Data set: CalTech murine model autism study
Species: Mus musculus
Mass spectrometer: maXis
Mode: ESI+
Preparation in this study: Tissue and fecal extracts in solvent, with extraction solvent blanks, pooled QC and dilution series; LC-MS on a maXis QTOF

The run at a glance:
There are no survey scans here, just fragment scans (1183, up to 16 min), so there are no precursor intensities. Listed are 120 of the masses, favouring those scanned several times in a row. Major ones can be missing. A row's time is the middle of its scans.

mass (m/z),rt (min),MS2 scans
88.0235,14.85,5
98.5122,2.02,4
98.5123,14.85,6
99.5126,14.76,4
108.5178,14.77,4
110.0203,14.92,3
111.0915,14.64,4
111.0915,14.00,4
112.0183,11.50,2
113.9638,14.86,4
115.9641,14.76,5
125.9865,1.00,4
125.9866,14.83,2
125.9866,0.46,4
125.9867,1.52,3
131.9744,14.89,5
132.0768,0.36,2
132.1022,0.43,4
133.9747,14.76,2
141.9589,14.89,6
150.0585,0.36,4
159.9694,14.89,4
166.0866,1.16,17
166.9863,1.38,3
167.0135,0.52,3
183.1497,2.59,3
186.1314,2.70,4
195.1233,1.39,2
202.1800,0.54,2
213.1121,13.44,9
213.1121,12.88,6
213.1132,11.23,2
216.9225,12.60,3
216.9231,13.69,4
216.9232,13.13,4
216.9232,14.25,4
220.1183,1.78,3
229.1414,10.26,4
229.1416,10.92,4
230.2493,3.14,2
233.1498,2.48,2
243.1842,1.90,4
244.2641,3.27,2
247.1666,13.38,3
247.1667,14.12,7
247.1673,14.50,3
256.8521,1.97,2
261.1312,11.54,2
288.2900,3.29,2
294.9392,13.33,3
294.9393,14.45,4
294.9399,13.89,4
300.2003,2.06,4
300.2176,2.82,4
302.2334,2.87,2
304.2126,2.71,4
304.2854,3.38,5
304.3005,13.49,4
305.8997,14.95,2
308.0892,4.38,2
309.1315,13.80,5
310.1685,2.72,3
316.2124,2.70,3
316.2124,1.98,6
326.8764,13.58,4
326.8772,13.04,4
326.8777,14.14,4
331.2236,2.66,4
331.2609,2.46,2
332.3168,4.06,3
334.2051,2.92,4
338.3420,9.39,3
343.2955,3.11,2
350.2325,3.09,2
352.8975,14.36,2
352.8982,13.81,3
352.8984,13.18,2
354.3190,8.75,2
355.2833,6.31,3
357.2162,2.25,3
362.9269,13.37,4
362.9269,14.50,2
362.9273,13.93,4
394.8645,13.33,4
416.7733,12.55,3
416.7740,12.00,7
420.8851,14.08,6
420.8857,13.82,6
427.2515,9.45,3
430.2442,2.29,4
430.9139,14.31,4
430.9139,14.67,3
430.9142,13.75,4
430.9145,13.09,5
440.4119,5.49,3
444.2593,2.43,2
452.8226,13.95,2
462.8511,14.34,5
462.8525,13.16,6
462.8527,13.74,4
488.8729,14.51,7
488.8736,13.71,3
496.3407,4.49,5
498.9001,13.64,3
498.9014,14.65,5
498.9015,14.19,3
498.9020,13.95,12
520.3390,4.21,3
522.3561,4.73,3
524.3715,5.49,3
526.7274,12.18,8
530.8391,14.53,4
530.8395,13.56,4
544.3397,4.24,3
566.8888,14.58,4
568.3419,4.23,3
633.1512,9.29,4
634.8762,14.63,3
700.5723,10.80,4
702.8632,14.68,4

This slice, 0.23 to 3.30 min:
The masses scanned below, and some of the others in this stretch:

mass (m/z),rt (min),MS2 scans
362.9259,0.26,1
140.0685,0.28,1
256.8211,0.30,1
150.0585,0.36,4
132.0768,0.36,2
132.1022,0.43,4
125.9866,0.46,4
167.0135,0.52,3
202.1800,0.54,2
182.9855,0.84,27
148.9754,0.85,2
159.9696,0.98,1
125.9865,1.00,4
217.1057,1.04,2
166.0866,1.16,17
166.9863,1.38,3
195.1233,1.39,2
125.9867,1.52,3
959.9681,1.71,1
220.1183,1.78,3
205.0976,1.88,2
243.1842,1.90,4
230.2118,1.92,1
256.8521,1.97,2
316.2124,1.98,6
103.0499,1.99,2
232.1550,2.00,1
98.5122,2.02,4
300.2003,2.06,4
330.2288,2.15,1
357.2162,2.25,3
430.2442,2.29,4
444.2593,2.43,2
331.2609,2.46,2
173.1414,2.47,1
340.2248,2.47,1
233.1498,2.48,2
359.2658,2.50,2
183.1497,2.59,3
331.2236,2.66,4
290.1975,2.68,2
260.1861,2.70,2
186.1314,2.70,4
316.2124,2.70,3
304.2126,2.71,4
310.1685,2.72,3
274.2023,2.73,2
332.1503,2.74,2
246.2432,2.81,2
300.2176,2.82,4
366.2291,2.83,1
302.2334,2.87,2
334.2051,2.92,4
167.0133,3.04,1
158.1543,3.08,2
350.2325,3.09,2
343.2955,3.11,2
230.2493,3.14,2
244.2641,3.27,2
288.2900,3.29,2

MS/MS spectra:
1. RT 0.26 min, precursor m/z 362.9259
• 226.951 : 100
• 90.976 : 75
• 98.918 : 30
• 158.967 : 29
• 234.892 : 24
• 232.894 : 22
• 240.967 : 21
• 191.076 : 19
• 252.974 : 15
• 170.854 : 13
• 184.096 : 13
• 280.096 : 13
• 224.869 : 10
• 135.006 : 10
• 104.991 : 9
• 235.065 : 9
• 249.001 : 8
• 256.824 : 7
Reads as salt cluster ion. A better scan would help confirm this. (p = 0.78)

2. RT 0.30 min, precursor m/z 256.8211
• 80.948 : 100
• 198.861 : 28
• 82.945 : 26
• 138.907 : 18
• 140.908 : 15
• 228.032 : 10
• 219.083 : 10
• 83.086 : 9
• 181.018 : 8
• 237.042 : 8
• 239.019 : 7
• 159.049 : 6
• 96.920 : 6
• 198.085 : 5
Reads as inorganic or metal-containing ion. (p = 0.80)

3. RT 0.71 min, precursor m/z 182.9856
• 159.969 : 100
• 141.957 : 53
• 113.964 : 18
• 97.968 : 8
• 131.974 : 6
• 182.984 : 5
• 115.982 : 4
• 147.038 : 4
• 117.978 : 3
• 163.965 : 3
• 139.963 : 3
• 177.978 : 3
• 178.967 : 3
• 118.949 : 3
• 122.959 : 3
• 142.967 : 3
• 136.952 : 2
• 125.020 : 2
Reads as inorganic or metal-containing ion. (p = 0.80)

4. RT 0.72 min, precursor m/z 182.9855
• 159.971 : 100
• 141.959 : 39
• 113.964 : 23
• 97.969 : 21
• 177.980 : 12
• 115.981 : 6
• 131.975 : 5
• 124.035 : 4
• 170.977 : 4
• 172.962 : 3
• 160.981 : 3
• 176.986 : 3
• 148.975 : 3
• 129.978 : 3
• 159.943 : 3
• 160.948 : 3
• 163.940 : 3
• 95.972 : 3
Reads as inorganic or metal-containing ion. (p = 0.80)

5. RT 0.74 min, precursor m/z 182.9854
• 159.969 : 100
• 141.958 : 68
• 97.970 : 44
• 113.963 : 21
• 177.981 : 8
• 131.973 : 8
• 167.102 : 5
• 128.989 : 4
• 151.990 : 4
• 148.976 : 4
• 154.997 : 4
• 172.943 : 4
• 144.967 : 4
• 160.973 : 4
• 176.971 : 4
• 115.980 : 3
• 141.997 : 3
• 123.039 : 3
Reads as inorganic or metal-containing ion. (p = 0.80)

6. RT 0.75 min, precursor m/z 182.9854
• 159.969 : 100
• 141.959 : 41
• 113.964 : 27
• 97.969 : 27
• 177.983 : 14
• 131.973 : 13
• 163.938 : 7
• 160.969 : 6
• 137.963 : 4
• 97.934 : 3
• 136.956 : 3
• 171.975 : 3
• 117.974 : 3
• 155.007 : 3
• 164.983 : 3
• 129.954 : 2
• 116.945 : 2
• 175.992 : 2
Reads as inorganic or metal-containing ion. (p = 0.80)

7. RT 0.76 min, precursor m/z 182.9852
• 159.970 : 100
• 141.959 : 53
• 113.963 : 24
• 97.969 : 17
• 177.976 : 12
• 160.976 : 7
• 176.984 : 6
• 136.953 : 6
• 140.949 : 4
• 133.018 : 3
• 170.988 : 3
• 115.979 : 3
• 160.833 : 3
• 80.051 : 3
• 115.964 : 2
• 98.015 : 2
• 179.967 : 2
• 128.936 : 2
Reads as inorganic or metal-containing ion. (p = 0.80)

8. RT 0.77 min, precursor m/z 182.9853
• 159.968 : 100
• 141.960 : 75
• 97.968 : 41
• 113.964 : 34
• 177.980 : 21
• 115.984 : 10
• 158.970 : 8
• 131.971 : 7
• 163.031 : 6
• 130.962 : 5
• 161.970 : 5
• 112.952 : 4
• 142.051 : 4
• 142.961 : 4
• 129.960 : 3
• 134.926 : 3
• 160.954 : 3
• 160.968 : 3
Reads as inorganic or metal-containing ion. (p = 0.80)

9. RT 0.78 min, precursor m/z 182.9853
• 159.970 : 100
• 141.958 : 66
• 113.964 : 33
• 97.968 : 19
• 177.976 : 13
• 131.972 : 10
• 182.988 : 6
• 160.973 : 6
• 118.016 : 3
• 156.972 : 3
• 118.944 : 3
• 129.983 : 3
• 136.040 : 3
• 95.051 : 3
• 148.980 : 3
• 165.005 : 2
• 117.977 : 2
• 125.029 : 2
Reads as inorganic or metal-containing ion. (p = 0.80)

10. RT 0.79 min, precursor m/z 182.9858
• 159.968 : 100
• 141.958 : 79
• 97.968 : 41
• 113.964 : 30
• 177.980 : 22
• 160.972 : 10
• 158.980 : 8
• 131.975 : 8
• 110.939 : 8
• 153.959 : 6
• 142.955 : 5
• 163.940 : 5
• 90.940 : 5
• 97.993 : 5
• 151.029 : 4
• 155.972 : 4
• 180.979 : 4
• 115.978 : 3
Reads as inorganic or metal-containing ion. (p = 0.80)

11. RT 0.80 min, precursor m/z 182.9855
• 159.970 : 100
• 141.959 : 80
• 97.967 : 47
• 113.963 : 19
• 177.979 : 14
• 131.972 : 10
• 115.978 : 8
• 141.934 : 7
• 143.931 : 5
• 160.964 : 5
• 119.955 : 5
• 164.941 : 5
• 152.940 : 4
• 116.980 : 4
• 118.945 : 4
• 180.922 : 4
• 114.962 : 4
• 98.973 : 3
Reads as inorganic or metal-containing ion. (p = 0.80)

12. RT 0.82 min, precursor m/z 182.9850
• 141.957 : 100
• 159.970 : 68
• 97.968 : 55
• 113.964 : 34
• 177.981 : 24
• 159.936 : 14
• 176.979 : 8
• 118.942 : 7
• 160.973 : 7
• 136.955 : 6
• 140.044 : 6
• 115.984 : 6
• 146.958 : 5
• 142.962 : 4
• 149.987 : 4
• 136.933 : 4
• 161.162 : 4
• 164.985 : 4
Reads as inorganic or metal-containing ion. (p = 0.80)

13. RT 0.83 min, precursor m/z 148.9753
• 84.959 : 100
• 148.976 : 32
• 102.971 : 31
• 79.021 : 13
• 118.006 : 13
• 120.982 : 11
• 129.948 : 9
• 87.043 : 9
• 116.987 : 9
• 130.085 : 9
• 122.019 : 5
Probably not a sample metabolite as such: iron adduct ion, FeC2H7NO3+. A better scan would help confirm this. (p = 0.94)

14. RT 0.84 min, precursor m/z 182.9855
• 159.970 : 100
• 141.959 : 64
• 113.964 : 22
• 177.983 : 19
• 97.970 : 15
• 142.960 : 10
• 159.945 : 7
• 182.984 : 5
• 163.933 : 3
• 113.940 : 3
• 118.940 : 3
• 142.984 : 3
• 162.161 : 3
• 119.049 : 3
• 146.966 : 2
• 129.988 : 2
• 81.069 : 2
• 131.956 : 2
Reads as inorganic or metal-containing ion. (p = 0.80)

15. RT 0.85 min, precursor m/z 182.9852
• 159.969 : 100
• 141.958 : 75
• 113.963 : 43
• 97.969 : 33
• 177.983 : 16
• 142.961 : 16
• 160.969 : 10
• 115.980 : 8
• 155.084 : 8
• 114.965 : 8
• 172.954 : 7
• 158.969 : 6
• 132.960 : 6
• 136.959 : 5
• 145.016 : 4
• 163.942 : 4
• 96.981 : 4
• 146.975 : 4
Reads as inorganic or metal-containing ion. (p = 0.80)

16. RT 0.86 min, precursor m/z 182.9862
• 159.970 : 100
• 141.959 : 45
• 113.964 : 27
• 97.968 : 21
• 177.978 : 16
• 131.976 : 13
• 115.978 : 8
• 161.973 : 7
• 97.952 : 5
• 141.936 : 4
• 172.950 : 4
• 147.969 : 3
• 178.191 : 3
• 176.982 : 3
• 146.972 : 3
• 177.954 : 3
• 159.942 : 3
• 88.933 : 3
Reads as inorganic or metal-containing ion. (p = 0.80)

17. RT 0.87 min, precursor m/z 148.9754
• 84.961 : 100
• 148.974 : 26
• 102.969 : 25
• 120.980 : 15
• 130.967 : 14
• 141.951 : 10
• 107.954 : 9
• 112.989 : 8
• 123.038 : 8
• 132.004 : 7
Probably not a sample metabolite as such: iron adduct ion, FeC2H7NO3+. (p = 0.96)

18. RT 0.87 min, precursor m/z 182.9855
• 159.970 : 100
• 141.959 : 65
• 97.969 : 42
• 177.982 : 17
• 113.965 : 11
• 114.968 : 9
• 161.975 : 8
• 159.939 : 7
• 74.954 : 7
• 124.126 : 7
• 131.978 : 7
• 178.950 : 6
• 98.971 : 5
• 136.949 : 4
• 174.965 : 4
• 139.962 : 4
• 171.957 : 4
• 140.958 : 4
Reads as inorganic or metal-containing ion. (p = 0.80)

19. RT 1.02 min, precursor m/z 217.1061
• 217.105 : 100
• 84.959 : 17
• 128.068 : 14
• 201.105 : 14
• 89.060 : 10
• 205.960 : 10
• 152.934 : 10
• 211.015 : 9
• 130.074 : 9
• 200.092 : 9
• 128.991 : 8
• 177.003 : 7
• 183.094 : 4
Best ion formula, uncertain: C10H17O5+. Possibly formed in the source.

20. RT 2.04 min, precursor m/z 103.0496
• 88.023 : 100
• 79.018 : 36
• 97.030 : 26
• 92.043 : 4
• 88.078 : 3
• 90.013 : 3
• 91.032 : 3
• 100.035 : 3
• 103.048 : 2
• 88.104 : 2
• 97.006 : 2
Best ion formula, uncertain: C3H7N2O2+. A better scan would help confirm this. Some main peaks are unassigned, so the spectrum may be mixed.

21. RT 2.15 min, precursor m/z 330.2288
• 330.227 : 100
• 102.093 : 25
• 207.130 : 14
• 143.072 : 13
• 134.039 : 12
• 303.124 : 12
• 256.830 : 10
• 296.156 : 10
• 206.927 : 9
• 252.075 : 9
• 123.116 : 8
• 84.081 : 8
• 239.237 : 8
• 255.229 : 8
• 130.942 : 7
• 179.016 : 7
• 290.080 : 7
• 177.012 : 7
Best ion formula, uncertain: C17H32NO5+. A better scan would help confirm this.

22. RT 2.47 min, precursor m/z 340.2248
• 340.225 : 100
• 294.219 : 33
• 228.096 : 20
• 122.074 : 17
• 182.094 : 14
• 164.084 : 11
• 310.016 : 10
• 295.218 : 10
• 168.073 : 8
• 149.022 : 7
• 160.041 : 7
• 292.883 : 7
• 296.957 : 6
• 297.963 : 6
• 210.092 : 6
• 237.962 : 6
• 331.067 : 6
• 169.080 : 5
Ion formula C17H30N3O4+; adduct and structure open. A better scan would help confirm this.

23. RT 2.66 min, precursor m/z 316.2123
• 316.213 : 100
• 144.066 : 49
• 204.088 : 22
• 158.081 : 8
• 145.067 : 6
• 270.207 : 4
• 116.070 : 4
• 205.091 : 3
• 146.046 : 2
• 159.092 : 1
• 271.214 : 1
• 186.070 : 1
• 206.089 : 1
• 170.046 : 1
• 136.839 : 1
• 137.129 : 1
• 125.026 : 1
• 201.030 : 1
Likely formula C16H29NO5 ([M+H]+, ion C16H30NO5+). (p = 0.99). Class: Carboxylic acids and derivatives.
Fragment ions: 116.070: C5H10NO2+ | 144.066: C6H10NO3+ | 158.081: C7H12NO3+ | 204.088: C8H14NO5+ | 270.207: C15H28NO3+ (CH2O2 lost) | 316.213: precursor

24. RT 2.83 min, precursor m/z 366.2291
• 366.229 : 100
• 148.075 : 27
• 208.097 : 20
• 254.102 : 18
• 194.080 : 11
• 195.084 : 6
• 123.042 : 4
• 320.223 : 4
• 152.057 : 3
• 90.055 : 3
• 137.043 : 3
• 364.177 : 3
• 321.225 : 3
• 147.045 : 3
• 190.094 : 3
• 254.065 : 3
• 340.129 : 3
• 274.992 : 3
Likely formula C20H31NO5 ([M+H]+, ion C20H32NO5+). A better scan would help confirm this. (p = 0.75).
Fragment ions: 90.055: C3H8NO2+ | 123.042: C7H7O2+ | 137.043: C4H9O5+ | 147.045: C9H7O2+ | 148.075: C9H10NO+ | 194.080: C10H12NO3+ | 208.097: C11H14NO3+ | 254.102: C12H16NO5+ | 320.223: C19H30NO3+ (CH2O2 lost) | 366.229: precursor

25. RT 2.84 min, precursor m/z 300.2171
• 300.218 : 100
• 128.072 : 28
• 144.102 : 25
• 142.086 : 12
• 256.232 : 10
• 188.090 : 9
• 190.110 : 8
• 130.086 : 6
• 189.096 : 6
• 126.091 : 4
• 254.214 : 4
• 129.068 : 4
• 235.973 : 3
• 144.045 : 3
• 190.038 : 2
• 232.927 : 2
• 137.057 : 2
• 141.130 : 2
Ion formula C16H30NO4+; adduct and structure open. (p = 0.99).
Fragment ions: 126.091: C7H12NO+ | 128.072: C6H10NO2+ | 130.086: C6H12NO2+ | 142.086: C7H12NO2+ | 144.102: C7H14NO2+ | 188.090: C8H14NO4+ | 300.218: precursor

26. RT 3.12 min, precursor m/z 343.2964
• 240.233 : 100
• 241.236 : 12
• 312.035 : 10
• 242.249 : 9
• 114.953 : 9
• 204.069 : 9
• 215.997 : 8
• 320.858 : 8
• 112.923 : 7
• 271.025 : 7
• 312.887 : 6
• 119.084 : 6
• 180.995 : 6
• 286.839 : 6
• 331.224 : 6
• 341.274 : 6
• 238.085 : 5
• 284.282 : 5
Ion formula C19H39N2O3+; adduct and structure open. (p = 0.92).
Fragment ions: 240.233: C15H30NO+ | 242.249: C15H32NO+

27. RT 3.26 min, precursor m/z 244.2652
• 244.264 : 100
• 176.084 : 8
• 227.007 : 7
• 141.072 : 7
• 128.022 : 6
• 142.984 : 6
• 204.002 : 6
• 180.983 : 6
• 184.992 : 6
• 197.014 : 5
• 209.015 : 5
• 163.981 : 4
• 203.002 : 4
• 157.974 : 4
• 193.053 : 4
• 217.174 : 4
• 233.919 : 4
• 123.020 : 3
Best ion formula, uncertain: C15H34NO+. A better scan would help confirm this.

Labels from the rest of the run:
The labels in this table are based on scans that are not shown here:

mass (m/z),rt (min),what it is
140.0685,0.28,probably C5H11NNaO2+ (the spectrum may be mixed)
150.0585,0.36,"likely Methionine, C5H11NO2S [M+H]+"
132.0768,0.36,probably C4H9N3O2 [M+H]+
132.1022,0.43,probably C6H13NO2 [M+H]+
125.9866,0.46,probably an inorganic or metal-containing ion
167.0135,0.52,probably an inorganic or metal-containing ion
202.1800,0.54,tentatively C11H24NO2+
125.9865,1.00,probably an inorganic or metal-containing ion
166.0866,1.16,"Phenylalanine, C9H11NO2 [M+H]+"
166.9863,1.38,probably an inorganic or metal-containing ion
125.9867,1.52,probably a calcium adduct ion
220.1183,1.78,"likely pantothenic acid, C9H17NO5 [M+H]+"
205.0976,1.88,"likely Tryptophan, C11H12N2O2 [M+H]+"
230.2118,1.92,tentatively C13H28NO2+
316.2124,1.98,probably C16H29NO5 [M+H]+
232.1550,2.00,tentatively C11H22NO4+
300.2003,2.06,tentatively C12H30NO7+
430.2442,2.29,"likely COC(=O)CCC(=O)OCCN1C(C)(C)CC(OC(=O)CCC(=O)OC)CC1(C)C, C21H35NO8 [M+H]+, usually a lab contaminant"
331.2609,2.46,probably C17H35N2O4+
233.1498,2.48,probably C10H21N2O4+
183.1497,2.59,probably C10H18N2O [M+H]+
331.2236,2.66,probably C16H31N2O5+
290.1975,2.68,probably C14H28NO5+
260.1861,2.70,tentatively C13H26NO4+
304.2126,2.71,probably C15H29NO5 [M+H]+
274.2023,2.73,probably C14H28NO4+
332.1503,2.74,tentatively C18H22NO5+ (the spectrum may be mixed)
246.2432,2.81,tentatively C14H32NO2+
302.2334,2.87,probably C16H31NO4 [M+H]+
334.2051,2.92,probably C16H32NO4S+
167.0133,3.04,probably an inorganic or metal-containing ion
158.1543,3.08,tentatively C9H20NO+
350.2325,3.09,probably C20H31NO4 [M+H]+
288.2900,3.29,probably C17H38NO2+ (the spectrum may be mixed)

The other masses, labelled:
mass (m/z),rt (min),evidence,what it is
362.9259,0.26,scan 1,probably a salt cluster ion
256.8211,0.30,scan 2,probably an inorganic or metal-containing ion
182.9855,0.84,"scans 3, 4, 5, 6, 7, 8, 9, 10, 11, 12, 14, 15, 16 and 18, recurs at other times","probably an inorganic or metal-containing ion (perhaps background, or a peak's tail)"
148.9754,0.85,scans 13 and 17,probably an iron adduct ion
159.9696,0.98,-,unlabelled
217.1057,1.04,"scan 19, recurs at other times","tentatively C10H17O5+ (perhaps background, or a peak's tail)"
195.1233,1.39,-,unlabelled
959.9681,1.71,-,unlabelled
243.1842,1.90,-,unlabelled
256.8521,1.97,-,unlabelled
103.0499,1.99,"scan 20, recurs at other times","tentatively C3H7N2O2+ (the spectrum may be mixed) (perhaps background, or a peak's tail)"
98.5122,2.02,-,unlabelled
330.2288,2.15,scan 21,tentatively C17H32NO5+
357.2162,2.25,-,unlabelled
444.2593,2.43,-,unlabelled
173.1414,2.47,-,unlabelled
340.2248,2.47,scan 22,probably C17H30N3O4+
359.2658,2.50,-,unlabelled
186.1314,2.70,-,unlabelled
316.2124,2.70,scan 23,probably C16H29NO5 [M+H]+
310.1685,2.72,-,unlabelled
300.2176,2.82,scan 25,C16H30NO4+
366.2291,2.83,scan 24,probably C20H31NO5 [M+H]+
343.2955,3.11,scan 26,C19H39N2O3+
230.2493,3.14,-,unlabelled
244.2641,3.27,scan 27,tentatively C15H34NO+